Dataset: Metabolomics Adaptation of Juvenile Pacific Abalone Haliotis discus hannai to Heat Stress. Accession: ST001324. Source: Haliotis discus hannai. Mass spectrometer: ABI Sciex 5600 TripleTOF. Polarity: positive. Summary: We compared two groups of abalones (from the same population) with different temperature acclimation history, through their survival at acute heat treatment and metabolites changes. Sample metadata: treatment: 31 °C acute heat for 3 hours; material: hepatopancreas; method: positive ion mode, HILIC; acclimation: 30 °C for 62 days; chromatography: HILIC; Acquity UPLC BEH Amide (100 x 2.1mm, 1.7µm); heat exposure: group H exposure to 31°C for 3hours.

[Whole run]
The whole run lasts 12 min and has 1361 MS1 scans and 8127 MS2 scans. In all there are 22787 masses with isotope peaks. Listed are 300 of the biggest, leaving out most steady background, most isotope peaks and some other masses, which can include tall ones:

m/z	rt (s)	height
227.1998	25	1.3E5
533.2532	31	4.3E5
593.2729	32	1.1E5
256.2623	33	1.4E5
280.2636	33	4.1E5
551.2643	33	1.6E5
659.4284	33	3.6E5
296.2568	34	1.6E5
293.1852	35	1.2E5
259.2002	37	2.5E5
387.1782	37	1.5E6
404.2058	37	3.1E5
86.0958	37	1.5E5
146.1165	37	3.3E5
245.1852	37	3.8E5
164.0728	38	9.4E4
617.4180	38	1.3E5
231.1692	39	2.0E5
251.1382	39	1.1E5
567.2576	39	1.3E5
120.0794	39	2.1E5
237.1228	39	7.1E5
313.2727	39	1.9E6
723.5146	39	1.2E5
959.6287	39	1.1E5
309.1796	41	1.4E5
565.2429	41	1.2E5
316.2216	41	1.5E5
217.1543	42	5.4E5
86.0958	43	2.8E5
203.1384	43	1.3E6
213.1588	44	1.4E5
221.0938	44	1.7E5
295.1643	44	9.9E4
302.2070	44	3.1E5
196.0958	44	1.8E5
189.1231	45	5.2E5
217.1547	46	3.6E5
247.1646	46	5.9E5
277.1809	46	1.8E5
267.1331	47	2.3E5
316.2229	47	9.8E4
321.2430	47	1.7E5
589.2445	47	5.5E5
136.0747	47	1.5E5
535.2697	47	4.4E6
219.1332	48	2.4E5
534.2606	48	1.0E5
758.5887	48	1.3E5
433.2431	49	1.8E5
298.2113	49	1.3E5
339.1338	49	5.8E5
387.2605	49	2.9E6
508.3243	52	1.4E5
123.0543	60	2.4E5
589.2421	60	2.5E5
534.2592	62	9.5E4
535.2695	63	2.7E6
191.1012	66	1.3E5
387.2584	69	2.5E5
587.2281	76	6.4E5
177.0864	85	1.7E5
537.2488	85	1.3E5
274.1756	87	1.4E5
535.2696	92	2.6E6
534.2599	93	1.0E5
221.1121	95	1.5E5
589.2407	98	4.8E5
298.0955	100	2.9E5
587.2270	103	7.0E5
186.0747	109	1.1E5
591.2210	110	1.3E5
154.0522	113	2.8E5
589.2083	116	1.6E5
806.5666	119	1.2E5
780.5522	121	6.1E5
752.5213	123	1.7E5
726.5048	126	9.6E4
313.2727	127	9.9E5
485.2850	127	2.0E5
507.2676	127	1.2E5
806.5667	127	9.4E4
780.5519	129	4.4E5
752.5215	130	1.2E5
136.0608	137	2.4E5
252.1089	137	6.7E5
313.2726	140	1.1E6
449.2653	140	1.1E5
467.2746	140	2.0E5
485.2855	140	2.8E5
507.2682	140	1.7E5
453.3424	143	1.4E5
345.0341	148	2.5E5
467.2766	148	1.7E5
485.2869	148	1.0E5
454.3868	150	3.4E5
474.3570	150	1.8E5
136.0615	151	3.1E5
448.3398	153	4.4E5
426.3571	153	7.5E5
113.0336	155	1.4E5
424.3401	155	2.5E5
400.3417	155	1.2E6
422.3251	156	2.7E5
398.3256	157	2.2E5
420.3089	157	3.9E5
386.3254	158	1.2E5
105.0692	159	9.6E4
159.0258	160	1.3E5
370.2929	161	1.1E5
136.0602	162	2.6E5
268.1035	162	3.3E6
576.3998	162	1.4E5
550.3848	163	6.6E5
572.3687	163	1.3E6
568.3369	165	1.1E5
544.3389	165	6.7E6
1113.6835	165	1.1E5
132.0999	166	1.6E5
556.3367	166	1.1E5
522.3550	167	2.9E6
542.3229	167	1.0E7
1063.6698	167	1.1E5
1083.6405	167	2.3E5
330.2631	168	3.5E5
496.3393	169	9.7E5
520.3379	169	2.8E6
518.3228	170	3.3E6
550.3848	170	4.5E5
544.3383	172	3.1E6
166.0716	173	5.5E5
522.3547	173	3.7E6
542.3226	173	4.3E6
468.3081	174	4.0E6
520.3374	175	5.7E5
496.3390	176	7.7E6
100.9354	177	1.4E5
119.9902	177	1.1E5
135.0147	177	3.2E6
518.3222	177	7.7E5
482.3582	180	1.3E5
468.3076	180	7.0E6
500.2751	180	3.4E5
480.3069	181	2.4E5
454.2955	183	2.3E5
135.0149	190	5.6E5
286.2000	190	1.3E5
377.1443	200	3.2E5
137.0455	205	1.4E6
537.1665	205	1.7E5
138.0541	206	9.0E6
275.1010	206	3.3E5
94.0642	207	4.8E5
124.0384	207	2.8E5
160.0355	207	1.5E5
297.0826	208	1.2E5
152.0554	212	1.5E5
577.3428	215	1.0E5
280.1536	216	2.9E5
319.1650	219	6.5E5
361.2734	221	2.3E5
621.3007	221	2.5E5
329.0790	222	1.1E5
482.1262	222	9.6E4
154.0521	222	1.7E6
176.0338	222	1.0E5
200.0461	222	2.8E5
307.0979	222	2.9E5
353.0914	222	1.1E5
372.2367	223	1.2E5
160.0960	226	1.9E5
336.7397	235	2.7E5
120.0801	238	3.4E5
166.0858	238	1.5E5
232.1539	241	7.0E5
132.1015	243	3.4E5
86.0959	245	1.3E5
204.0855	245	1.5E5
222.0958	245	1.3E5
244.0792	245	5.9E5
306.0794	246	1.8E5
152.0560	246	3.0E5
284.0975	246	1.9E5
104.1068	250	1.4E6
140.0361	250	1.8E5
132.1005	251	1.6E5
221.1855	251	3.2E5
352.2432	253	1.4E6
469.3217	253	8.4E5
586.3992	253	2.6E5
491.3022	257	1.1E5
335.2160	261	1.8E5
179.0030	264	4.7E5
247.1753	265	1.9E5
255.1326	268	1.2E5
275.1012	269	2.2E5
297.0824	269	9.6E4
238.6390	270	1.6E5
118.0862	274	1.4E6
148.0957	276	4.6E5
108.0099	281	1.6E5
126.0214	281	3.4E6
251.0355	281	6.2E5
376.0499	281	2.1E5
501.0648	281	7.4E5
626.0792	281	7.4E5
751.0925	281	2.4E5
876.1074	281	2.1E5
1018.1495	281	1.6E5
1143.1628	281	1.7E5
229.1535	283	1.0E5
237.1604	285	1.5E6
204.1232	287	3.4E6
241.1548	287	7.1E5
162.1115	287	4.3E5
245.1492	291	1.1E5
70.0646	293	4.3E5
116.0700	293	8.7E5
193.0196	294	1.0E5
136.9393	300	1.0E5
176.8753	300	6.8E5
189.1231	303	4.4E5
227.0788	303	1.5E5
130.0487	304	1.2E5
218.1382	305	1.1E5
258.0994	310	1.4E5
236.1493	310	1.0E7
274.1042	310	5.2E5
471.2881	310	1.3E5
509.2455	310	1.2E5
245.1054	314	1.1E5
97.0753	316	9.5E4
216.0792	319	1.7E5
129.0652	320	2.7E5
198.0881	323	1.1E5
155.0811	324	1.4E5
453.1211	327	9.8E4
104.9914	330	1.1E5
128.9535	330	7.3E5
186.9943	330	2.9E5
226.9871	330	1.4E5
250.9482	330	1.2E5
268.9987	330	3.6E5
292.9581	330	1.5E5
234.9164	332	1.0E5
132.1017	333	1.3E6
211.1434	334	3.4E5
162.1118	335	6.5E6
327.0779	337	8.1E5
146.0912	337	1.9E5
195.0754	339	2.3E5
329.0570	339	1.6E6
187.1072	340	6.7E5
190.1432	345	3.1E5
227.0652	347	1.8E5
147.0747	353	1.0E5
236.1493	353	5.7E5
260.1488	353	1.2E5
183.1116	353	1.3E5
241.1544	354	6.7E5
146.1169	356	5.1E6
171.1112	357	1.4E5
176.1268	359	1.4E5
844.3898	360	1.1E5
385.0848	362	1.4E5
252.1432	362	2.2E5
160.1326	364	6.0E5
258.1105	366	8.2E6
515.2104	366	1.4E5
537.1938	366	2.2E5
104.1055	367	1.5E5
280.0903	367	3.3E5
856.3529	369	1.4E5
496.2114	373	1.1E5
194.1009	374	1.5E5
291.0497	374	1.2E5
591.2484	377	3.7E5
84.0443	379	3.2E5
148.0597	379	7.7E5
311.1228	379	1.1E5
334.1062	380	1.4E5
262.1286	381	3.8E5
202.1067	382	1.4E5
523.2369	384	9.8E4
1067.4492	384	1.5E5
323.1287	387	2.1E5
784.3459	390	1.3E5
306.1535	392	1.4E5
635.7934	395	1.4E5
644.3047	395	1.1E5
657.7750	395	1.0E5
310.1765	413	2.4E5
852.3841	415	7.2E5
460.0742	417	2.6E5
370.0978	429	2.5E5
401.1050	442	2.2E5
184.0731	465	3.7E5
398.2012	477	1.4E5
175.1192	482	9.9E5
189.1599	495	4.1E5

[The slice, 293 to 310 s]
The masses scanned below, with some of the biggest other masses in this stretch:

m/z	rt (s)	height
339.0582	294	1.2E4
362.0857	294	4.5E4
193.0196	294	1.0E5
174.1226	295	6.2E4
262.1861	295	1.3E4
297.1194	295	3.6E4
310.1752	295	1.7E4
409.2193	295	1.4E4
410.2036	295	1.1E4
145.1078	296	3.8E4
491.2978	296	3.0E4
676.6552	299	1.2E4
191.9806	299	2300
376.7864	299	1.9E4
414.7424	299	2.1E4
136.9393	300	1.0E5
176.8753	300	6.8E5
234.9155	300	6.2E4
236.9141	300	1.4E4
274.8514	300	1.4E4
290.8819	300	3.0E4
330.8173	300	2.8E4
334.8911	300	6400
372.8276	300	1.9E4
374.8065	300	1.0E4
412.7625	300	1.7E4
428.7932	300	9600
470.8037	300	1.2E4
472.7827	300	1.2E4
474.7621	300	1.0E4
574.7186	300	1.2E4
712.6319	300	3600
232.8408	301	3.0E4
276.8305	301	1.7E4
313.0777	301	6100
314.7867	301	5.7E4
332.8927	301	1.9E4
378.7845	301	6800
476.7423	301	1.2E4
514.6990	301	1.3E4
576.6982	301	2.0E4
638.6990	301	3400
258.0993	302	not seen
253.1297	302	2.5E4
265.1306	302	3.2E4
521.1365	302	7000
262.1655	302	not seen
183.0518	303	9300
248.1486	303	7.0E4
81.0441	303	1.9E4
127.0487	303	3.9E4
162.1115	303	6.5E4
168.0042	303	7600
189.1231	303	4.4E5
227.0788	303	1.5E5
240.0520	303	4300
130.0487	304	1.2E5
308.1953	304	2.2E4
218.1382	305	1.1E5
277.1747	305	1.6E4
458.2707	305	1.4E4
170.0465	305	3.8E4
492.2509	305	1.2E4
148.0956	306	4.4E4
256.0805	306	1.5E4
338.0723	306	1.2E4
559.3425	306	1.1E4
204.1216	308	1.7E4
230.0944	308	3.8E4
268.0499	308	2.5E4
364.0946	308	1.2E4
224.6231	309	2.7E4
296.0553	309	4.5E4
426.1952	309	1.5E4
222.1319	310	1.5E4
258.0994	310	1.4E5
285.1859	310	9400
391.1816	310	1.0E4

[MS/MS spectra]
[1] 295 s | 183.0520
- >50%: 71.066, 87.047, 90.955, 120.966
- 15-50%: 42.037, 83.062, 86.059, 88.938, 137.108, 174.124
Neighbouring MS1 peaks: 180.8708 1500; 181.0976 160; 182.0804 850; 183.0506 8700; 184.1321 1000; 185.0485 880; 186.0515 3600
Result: Composition C6H12KN2O2+; not identified further. This ion alone may not settle the call. Much of the strong signal is not assigned to this ion.

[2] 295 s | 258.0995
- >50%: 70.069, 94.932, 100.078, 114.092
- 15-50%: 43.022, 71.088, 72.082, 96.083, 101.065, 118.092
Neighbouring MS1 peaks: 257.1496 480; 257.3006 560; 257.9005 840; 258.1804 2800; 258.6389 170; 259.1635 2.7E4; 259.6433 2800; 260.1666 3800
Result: Fragments with one fitting formula: 100.078 C5H10NO+, 96.083 C6H10N+, 72.082 C4H10N+, 71.088 C5H11+. Formula: undetermined. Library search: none.

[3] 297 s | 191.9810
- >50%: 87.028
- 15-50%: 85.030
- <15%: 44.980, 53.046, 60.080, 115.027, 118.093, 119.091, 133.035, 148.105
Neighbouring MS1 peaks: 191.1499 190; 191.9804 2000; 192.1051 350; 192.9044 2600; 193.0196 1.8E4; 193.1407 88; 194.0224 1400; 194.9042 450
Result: Formula: undetermined. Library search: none.

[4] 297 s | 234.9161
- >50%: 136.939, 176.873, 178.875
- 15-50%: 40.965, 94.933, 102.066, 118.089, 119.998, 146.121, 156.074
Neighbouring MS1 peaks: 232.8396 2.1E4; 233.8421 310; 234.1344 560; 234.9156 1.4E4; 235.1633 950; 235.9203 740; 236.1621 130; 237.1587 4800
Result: Formula: undetermined. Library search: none.

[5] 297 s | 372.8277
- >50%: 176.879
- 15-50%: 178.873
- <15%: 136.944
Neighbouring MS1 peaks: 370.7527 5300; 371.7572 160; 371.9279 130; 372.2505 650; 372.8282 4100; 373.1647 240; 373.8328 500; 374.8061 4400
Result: Likely inorganic or metal-containing ion. Confidence 0.80.

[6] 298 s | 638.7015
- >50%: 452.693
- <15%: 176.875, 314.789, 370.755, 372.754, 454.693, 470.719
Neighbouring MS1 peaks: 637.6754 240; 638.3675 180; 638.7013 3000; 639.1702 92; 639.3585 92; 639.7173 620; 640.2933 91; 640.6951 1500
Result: Likely inorganic or metal-containing ion. Confidence 0.80.

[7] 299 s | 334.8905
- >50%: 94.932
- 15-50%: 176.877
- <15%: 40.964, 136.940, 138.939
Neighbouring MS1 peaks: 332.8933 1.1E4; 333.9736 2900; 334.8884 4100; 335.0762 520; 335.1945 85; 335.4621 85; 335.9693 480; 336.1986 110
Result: Likely inorganic or metal-containing ion. Confidence 0.80.

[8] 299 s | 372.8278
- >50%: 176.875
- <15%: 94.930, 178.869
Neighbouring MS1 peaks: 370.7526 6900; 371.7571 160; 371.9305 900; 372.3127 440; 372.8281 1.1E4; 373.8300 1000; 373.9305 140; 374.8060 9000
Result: Likely inorganic or metal-containing ion. This scan alone may not settle the call. Confidence 0.78.

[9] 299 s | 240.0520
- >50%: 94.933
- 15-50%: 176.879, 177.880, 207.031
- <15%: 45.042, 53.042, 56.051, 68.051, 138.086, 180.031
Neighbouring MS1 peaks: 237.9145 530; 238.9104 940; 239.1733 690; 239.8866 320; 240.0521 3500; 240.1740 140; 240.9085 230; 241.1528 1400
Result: Fragments with one fitting formula: 68.051 C4H6N+, 56.051 C3H6N+. Formula: undetermined. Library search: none.

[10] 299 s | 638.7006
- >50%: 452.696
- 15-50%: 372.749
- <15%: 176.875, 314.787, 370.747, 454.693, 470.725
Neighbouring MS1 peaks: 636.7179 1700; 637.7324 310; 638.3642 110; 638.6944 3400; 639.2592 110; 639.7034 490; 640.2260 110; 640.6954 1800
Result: Likely inorganic or metal-containing ion. Confidence 0.80.

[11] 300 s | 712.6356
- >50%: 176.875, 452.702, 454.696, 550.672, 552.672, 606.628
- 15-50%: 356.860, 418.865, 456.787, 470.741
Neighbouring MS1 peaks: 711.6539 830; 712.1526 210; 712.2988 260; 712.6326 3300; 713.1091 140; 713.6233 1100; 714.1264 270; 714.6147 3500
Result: Formula: undetermined. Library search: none.

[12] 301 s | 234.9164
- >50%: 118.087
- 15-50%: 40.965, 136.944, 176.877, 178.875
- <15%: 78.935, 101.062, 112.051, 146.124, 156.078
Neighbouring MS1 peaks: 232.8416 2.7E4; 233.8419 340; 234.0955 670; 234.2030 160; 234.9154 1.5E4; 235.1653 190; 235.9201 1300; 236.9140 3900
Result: Formula: undetermined. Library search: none.

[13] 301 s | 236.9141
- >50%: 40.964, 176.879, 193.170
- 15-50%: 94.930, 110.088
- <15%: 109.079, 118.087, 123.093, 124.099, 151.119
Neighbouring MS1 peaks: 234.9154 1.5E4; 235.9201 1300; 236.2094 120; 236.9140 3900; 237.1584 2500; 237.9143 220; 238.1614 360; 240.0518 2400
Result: Formula: undetermined. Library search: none.

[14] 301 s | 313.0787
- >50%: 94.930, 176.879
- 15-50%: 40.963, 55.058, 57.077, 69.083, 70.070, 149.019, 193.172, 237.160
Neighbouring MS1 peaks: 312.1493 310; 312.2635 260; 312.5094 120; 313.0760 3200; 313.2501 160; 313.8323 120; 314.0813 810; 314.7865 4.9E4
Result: Formula: undetermined. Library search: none.

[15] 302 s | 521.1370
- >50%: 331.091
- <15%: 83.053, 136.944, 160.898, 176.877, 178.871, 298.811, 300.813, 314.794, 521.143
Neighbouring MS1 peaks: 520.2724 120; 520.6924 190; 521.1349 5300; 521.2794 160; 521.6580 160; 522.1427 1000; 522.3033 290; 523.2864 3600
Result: Tentative formulas, best first: C15H31N4O12P2+ 0.39. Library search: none.

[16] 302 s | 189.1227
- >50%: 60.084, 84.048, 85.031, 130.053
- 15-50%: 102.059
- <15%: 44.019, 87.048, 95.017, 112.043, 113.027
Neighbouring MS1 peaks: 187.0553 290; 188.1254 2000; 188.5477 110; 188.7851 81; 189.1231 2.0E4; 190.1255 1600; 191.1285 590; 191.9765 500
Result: Composition C8H17N2O3+; not identified further. This ion alone may not settle the call. Much of the strong signal is not assigned to this ion.

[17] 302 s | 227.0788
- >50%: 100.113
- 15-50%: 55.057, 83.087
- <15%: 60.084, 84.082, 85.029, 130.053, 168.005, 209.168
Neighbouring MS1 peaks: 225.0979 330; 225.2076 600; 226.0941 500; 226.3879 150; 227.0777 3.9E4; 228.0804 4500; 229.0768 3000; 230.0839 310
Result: Composition C8H16KN2O3+; not identified further. This ion alone may not settle the call. Confidence 0.98.
Assigned peaks: 83.087 C6H11+; 84.082 C5H10N+; 85.029 C4H5O2+; 100.113 C6H14N+

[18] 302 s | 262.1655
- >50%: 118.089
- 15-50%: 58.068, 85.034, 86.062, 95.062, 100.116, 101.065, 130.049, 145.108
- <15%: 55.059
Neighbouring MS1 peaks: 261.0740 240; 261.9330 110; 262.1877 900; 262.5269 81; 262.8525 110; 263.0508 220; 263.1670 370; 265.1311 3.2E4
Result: Precursor loses C6H10O5 to 100.116. Fragments with one fitting formula: 145.108 C5H13N4O+, 95.062 C5H7N2+, 86.062 C4H8NO+. Formula: undetermined. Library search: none.

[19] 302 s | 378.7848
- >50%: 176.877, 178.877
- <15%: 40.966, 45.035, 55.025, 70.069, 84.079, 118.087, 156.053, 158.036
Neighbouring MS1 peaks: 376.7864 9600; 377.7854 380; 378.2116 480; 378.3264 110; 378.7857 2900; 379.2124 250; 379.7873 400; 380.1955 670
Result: Fragments with one fitting formula: 118.087 C5H12NO2+, 45.035 C2H5O+. Formula: undetermined. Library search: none.

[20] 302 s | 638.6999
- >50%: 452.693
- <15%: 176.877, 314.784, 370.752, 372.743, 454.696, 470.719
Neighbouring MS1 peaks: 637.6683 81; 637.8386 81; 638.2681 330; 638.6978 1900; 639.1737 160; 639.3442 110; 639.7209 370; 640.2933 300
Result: Likely inorganic or metal-containing ion. Confidence 0.80.

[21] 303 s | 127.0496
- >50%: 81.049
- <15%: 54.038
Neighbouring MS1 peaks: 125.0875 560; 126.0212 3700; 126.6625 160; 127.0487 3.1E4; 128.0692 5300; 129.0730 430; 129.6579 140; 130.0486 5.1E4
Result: Composition C5H7N2O2+; not identified further. Much of the strong signal is not assigned to this ion.

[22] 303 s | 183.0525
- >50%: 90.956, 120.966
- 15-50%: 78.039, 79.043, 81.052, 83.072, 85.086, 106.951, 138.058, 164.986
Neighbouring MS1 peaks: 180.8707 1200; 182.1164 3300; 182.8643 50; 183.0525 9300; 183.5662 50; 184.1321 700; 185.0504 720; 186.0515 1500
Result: Composition C6H12KN2O2+; not identified further. This ion alone may not settle the call. Much of the strong signal is not assigned to this ion.

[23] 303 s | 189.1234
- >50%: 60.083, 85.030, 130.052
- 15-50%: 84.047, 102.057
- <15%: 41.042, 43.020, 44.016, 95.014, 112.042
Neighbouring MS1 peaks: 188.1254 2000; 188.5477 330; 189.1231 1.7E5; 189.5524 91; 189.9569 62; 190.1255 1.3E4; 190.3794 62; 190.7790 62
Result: Composition C8H17N2O3+; not identified further. Confidence 1.00.
Assigned peaks: 85.030 C4H5O2+; 95.014 C5H3O2+; 102.057 C4H8NO2+; 112.042 C5H6NO2+; 130.052 C5H8NO3+

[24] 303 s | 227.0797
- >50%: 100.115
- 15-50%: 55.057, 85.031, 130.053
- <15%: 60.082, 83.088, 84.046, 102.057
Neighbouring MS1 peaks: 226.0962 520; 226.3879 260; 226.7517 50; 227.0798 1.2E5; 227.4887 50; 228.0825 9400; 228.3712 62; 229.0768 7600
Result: Composition C8H16KN2O3+; not identified further. This ion alone may not settle the call. Much of the strong signal is not assigned to this ion.

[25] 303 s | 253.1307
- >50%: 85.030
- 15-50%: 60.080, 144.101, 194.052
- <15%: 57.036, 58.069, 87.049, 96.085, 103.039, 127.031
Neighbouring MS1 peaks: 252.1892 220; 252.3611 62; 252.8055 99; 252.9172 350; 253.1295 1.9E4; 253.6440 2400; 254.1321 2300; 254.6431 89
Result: Tentatively N'-pentylhexanediamide, CCCCCNC(=O)CCCCC(N)=O (C11H22N2O2, [M+K]+). This ion alone may not settle the call. Confidence 0.68.
Assigned peaks: 60.080 C3H10N+; 85.030 C4H5O2+

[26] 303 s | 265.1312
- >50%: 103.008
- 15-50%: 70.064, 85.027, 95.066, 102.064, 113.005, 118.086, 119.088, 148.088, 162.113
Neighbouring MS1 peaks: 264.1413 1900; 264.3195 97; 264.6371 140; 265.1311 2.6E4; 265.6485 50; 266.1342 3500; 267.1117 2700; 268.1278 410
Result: Fragments with one fitting formula: 118.086 C5H12NO2+, 70.064 C4H8N+. Often a marker: 70.064 (proline immonium); isomers are possible. Formula: undetermined. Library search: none.

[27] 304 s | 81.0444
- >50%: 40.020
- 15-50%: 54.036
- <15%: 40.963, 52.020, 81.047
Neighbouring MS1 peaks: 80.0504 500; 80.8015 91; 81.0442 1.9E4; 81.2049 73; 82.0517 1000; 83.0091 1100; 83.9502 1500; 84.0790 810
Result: Composition C4H5N2+; not identified further. Confidence 1.00.
Assigned peaks: 40.020 C2H2N+; 81.047 precursor

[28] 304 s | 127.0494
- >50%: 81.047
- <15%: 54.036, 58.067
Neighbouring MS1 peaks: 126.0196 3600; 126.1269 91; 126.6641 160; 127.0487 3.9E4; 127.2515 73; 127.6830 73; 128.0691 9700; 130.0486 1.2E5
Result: Ion C5H7N2O2+, likely [M+H]+ of C5H6N2O2; structure open. Confidence 0.93.
Candidates for C5H6N2O2 [M+H]+, with the chance of each: 4-imidazoleacetic acid, O=C(O)Cc1cnc[nH]1 (0.16); 1-Imidazoleacetic acid, O=C(O)Cn1ccnc1 (0.10); not listed (0.74)
Assigned peaks: 81.047 C4H5N2+

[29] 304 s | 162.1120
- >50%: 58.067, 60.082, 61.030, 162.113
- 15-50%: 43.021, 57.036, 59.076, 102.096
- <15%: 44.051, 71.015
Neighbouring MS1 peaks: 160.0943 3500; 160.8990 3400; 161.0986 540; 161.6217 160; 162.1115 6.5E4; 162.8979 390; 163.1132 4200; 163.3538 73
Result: Best ion formula, uncertain: C7H16NO3+. The call may need more than this one scan. Confidence 0.70.
Candidates, with the chance of each: (2-hydroxy-3-methoxy-3-oxopropyl)-trimethylazanium, COC(=O)C(O)C[N+](C)(C)C as [M]+ (0.34); (2-carboxy-2-methoxyethyl)-trimethylazanium, COC(C[N+](C)(C)C)C(=O)[O-] as [M]+ (0.12); Carnitine, C[N+](C)(C)CC(O)CC(=O)O as [M]+ (0.03); not listed (0.51)
Assigned peaks: 44.051 C2H6N+; 58.067 C3H8N+; 60.082 C3H10N+; 61.030 C2H5O2+; 162.113 precursor

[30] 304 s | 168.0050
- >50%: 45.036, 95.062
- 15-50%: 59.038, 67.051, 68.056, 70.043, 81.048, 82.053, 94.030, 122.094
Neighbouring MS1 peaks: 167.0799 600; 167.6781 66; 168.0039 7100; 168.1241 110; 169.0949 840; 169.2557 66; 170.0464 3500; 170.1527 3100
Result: Best ion formula, uncertain: C5H7KNO3+. This ion alone may not settle the call. Much of the strong signal is not assigned to this ion.

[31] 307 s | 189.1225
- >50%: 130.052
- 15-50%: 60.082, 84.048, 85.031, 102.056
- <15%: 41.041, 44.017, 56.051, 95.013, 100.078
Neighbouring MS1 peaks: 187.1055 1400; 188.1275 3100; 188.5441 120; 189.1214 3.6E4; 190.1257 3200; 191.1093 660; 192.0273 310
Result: Composition C8H17N2O3+; not identified further. Confidence 1.00.
Assigned peaks: 56.051 C3H6N+; 60.082 C3H10N+; 95.013 C5H3O2+; 102.056 C4H8NO2+; 130.052 C5H8NO3+

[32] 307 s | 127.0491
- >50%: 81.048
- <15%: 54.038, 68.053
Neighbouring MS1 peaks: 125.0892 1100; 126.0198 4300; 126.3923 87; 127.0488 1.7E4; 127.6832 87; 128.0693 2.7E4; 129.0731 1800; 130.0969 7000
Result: Composition C5H7N2O2+; not identified further. Much of the strong signal is not assigned to this ion.

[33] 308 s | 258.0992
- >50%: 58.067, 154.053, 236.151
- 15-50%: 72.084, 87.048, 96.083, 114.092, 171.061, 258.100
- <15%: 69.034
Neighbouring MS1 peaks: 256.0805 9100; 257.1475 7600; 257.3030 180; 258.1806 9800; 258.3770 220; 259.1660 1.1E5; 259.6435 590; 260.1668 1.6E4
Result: Best ion formula, uncertain: C8H20NO6S+. Confidence 0.81.
Candidates for C8H20NO6S [M]+, with the chance of each: C[N+](C)(CCS(=O)(=O)O)CC(O)C(O)CO (in silico) (0.15); not listed (0.85)
Assigned peaks: 58.067 C3H8N+; 69.034 C4H5O+; 96.083 C6H10N+; 114.092 C6H12NO+; 154.053 C4H12NO3S+; 258.100 precursor

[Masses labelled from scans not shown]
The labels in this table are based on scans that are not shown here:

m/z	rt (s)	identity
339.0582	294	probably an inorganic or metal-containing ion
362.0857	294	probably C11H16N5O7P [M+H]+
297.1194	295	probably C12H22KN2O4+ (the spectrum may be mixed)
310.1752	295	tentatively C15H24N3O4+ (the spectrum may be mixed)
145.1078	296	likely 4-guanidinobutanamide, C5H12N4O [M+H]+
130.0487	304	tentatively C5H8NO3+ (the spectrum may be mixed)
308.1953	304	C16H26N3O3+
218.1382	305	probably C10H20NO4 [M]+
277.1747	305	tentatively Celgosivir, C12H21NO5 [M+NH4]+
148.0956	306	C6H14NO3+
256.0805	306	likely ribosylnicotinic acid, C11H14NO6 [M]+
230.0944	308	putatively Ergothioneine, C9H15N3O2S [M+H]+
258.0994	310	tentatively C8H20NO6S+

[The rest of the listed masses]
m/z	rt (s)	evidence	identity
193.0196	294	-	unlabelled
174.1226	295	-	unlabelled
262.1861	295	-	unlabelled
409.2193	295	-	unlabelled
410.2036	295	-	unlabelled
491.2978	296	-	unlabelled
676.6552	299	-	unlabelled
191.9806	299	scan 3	unlabelled
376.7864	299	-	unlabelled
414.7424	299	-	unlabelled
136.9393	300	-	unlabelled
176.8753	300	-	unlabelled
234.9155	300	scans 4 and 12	unlabelled
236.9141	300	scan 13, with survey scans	probably an isotope peak of 234.9155
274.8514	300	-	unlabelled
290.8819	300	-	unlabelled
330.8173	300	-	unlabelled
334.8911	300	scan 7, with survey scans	probably an isotope peak of 332.8927
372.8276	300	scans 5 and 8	probably an inorganic or metal-containing ion
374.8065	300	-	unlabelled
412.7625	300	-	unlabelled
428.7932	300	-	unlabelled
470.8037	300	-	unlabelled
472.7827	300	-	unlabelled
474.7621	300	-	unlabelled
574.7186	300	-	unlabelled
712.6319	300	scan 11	unlabelled
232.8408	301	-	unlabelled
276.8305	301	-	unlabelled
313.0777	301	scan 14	unlabelled
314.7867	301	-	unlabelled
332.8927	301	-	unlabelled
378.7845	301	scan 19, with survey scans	probably an isotope peak of 376.7864
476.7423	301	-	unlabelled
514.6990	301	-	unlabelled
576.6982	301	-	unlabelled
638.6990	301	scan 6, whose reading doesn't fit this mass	unlabelled
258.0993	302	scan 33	tentatively C8H20NO6S+ (not in the survey scan, so doubtful)
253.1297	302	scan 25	tentatively N'-pentylhexanediamide, C11H22N2O2 [M+K]+
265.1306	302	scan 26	unlabelled
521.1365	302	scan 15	unlabelled
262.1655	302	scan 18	unlabelled
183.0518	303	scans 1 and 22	probably C6H12KN2O2+ (the spectrum may be mixed)
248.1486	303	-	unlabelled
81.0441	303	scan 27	C4H5N2+
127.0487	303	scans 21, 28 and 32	probably C5H6N2O2 [M+H]+
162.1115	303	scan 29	tentatively C7H16NO3+
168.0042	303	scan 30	tentatively C5H7KNO3+ (the spectrum may be mixed)
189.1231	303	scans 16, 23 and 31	probably C8H17N2O3+ (the spectrum may be mixed)
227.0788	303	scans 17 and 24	probably C8H16KN2O3+
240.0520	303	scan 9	unlabelled
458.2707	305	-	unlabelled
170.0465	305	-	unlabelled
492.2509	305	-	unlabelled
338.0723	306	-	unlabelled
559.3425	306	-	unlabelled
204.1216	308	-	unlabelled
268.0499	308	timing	probably [M+K]+ of the molecule that gives 230.0944 (putatively Ergothioneine)
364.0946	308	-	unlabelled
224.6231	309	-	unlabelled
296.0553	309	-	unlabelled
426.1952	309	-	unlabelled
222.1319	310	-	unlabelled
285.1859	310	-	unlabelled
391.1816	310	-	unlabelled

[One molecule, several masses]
- At 308 s, 2 masses probably come from one molecule, putatively Ergothioneine (C9H15N3O2S): 230.0944 [M+H]+ and 268.0499 [M+K]+.